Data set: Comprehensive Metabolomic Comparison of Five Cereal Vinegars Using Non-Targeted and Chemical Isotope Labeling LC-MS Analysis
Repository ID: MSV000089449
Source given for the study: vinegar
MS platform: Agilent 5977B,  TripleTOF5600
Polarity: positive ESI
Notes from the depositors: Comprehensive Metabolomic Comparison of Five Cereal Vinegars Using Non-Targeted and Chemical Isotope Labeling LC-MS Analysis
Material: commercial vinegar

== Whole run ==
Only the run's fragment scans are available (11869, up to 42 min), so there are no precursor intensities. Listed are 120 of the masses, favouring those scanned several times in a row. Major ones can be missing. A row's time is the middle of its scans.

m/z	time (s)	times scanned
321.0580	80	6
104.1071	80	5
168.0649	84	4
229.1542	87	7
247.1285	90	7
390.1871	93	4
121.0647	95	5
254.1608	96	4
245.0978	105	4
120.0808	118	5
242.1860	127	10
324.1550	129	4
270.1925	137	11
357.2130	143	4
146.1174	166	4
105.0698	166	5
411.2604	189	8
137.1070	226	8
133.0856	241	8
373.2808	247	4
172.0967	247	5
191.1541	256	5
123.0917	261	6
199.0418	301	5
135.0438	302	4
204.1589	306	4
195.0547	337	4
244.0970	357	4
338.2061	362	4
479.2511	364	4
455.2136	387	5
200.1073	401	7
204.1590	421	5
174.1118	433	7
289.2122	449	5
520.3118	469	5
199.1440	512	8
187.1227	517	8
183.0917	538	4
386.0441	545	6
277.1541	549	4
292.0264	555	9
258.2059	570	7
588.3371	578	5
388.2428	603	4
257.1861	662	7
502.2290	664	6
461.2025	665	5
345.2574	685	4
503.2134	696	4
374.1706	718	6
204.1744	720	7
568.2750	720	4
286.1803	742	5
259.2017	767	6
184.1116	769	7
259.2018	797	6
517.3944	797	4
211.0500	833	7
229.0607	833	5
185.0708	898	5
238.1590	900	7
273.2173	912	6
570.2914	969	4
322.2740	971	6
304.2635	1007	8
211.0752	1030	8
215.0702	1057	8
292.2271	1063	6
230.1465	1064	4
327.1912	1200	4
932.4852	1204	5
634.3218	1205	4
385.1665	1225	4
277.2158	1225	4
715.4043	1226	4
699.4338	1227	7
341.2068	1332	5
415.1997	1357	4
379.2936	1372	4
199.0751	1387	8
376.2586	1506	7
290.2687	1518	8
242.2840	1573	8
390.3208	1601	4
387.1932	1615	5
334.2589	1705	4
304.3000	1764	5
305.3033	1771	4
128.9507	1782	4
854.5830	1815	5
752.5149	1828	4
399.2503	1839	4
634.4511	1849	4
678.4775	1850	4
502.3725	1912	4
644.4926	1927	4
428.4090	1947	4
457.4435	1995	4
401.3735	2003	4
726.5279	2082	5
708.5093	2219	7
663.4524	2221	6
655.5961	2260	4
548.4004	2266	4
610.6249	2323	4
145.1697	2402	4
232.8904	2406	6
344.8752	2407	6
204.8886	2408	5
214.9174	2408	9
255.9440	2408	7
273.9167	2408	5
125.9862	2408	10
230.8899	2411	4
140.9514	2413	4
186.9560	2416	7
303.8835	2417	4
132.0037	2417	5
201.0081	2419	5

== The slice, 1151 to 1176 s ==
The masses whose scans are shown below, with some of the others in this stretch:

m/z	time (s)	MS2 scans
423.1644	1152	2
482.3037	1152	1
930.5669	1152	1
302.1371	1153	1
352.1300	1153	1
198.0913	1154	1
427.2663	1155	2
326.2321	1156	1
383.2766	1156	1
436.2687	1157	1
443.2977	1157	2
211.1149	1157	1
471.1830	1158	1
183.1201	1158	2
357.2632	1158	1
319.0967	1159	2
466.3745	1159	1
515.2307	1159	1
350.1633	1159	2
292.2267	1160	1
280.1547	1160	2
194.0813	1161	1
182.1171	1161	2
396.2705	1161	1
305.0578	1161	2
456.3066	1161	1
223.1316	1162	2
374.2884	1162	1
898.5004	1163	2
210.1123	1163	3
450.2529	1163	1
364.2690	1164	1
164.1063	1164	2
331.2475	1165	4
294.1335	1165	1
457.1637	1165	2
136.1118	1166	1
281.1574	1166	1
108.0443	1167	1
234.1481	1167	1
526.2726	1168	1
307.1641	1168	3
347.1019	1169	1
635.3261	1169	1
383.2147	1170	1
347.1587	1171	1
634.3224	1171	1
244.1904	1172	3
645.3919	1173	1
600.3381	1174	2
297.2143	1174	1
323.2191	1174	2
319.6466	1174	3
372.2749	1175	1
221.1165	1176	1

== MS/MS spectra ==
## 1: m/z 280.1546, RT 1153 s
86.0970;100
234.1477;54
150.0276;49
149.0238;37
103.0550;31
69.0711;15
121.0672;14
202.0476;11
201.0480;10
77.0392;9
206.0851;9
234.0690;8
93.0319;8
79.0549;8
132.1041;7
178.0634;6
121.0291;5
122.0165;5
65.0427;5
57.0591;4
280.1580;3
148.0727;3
Tentative composition C15H22NO4+.
Peaks: m/z 234.1477 C14H20NO2+ (loss of CH2O2) | m/z 149.0238 C8H5O3+ | m/z 121.0291 C7H5O2+ | m/z 103.0550 C8H7+ | m/z 86.0970 C5H12N+ | m/z 79.0549 C6H7+ | m/z 77.0392 C6H5+ | m/z 69.0711 C5H9+

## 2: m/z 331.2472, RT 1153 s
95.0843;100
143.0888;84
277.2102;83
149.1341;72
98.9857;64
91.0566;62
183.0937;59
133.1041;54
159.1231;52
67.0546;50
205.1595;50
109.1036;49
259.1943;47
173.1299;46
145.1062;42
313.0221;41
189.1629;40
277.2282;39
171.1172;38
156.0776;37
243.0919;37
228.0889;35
Tentative composition C18H35O5+. Much of the strong signal is not assigned to this ion.

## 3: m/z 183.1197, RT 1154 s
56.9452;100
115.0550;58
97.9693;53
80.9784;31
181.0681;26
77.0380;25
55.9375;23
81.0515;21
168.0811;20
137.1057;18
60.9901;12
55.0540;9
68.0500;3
Tentative composition C10H16NO2+. What was isolated is the M+1 isotope of that ion.

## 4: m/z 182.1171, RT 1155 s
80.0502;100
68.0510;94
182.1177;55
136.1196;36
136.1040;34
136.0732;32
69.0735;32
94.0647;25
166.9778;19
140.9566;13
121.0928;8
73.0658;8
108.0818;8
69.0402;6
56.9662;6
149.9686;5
Composition C10H16NO2+; not identified further. May be an in-source fragment. Much of the strong signal is not assigned to this ion.

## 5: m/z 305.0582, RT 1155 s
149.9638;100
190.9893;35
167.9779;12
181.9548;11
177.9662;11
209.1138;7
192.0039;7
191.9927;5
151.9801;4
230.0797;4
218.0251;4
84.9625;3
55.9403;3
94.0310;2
Likely inorganic or metal-containing ion.

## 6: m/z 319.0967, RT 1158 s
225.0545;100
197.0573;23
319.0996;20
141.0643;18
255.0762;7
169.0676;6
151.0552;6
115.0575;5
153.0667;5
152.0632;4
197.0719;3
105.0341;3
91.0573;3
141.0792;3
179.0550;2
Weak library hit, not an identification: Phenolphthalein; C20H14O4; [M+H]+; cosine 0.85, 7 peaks.

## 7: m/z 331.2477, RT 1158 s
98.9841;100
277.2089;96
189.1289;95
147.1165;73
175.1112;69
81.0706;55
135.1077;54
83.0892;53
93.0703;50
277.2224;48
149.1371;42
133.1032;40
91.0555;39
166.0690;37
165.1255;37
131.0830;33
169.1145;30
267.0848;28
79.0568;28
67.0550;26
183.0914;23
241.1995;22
Tentative composition C18H35O5+. A better scan would help confirm this. Much of the strong signal is not assigned to this ion.

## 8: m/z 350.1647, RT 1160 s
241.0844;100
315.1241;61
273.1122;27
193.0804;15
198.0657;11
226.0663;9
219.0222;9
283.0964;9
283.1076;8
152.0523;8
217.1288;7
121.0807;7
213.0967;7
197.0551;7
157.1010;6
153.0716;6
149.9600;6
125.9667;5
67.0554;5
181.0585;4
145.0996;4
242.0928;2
Small ions: 157.1010 C12H13+, 67.0554 C5H7+.

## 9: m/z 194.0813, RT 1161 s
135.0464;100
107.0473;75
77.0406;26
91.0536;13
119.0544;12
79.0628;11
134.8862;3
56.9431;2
Tentative composition C10H12NO3+. This spectrum alone may not be enough to confirm it. Much of the strong signal is not assigned to this ion.

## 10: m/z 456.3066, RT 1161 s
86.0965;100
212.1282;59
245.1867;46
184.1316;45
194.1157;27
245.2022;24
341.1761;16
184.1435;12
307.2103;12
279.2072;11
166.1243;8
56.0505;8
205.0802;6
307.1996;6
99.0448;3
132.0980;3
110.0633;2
Small ions: 86.0965 C5H12N+, 56.0505 C3H6N+.

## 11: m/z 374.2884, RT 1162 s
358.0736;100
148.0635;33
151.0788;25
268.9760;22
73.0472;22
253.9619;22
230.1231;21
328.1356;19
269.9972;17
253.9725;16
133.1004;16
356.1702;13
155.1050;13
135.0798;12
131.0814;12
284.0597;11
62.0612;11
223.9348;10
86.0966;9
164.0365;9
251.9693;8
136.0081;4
Small ions: 86.0966 C5H12N+, 62.0612 C2H8NO+.

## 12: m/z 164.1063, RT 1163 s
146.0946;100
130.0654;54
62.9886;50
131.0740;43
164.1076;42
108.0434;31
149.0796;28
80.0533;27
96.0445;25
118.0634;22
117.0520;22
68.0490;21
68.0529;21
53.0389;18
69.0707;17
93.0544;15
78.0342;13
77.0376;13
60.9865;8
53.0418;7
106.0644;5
Composition C10H14NO+; not identified further. May be an in-source fragment.

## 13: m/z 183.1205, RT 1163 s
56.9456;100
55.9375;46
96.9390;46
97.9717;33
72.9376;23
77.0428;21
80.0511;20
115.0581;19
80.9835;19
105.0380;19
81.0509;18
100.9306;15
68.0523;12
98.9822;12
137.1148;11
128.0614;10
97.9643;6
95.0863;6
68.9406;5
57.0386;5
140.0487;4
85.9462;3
Neutral losses: CH2O2 to 137.1148, C5H8 to 115.0581. Small ions: 95.0863 C7H11+.

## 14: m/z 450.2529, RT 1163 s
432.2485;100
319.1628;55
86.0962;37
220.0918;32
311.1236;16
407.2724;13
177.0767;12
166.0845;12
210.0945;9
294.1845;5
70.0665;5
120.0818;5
Small ions: 120.0818 C8H10N+, 86.0962 C5H12N+.

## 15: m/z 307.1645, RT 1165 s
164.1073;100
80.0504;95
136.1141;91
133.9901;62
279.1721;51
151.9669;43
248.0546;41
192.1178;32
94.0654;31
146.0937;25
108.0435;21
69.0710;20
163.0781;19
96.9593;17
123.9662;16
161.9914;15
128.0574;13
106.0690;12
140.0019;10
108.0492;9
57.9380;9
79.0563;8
Neutral losses: CO to 279.1721. Small ions: 94.0654 C6H8N+, 80.0504 C5H6N+, 69.0710 C5H9+.

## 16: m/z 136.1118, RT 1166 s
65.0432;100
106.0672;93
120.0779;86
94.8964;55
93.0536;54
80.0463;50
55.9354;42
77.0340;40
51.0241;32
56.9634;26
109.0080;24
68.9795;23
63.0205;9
Composition C9H14N+; not identified further. May be an in-source fragment. Much of the strong signal is not assigned to this ion.

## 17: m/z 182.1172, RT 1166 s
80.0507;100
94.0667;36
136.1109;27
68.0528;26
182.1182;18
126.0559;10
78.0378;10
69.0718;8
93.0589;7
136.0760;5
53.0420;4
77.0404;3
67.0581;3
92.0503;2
Composition C10H16NO2+; not identified further. May be an in-source fragment.
Peaks: m/z 182.1182 C10H16NO2+ (precursor) | m/z 136.1109 C9H14N+ (loss of CH2O2) | m/z 136.0760 C8H10NO+ (loss of C2H6O) | m/z 126.0559 C6H8NO2+ (loss of C4H8) | m/z 80.0507 C5H6N+

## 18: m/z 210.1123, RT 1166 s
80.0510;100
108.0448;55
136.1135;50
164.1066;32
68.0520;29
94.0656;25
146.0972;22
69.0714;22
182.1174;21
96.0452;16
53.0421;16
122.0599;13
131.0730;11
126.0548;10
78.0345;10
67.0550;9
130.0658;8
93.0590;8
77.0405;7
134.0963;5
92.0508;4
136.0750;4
Likely formula C11H15NO3 ([M+H]+, ion C11H16NO3+).
Ranked candidates for C11H15NO3 [M+H]+: 2-(2-formylpyrrol-1-yl)-4-methylpentanoic acid, CC(C)CC(C(=O)O)n1cccc1C=O, p=0.24 | 2-(2-formylpyrrol-1-yl)-3-methylpentanoic acid, CCC(C)C(C(=O)O)n1cccc1C=O, p=0.15 | 6-(5-formyl-1H-pyrrol-2-yl)hexanoic acid, O=Cc1ccc(CCCCCC(=O)O)[nH]1, p=0.05 | something else, p=0.56
Peaks: m/z 182.1174 C10H16NO2+ (loss of CO) | m/z 164.1066 C10H14NO+ (loss of CH2O2) | m/z 146.0972 C10H12N+ (loss of CH2O2 + H2O) | m/z 136.1135 C9H14N+ (loss of C2H2O3) | m/z 134.0963 C9H12N+ (loss of C2H4O3) | m/z 130.0658 C9H8N+ | m/z 126.0548 C6H8NO2+ (loss of C5H8O) | m/z 122.0599 C7H8NO+ (loss of C4H8O2) | m/z 108.0448 C6H6NO+ | m/z 96.0452 C5H6NO+ | m/z 94.0656 C6H8N+ | m/z 78.0345 C5H4N+ | m/z 67.0550 C5H7+

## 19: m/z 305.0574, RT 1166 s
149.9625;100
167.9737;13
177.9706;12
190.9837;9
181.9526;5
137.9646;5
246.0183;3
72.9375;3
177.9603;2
Likely inorganic or metal-containing ion.

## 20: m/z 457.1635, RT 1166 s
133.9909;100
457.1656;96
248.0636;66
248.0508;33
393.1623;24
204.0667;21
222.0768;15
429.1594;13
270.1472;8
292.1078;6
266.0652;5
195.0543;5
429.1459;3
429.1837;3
No annotation.

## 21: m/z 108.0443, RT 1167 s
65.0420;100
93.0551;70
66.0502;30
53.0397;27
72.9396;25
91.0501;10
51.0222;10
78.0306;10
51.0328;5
Tentative composition C6H6NO+. Much of the strong signal is not assigned to this ion.

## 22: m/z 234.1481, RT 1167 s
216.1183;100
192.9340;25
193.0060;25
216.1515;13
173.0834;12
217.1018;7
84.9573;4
Tentative composition C14H20NO2+. Much of the strong signal is not assigned to this ion.

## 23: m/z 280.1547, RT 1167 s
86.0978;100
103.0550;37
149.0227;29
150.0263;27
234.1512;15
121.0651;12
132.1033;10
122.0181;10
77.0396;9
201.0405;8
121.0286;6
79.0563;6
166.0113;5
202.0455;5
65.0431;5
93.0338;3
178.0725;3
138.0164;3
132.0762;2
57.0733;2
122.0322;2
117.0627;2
Tentative composition C15H22NO4+.

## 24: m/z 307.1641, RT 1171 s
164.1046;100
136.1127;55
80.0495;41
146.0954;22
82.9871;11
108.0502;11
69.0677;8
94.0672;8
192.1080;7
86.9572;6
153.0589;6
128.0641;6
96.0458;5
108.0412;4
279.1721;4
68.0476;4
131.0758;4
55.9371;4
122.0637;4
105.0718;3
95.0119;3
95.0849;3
Small ions: 136.1127 C9H14N+, 80.0495 C5H6N+.

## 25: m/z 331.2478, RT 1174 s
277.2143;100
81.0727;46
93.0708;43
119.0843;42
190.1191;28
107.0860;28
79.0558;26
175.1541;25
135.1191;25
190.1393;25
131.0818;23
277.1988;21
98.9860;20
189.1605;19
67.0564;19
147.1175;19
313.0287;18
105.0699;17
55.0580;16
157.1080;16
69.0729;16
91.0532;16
Likely formula C18H34O5 ([M+H]+, ion C18H35O5+). Much of the strong signal is not assigned to this ion.

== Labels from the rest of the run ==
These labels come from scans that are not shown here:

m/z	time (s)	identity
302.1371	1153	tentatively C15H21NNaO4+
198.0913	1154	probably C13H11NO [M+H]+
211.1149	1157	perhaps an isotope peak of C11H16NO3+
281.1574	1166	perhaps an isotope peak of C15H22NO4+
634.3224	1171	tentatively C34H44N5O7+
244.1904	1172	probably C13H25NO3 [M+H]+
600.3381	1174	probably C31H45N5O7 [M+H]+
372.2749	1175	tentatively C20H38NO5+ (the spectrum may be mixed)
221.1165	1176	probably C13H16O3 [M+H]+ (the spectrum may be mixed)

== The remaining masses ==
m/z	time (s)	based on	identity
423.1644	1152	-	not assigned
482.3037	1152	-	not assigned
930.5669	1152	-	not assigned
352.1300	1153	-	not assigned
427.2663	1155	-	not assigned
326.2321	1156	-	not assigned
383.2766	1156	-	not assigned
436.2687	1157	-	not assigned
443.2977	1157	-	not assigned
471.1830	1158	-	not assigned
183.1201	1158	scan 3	perhaps an isotope peak of C10H16NO2+
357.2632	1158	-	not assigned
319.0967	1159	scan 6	not assigned
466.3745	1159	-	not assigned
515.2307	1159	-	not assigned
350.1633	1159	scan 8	not assigned
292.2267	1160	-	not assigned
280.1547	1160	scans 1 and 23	tentatively C15H22NO4+
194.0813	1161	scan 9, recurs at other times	tentatively C10H12NO3+ (the spectrum may be mixed) (perhaps background, or a peak's tail)
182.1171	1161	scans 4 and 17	probably C10H16NO2+ (the spectrum may be mixed)
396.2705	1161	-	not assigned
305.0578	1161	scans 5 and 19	probably an inorganic or metal-containing ion
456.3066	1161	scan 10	not assigned
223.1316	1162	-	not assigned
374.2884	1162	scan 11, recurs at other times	not assigned (perhaps background, or a peak's tail)
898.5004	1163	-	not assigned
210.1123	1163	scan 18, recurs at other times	probably C11H15NO3 [M+H]+ (perhaps background, or a peak's tail)
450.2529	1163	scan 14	not assigned
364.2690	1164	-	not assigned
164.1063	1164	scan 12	probably C10H14NO+
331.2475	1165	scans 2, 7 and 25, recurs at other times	probably C18H34O5 [M+H]+ (the spectrum may be mixed) (perhaps background, or a peak's tail)
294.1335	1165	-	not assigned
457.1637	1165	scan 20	not assigned
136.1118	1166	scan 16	probably C9H14N+ (the spectrum may be mixed)
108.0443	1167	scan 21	tentatively C6H6NO+ (the spectrum may be mixed)
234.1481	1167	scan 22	tentatively C14H20NO2+ (the spectrum may be mixed)
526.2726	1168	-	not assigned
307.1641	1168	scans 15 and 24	not assigned
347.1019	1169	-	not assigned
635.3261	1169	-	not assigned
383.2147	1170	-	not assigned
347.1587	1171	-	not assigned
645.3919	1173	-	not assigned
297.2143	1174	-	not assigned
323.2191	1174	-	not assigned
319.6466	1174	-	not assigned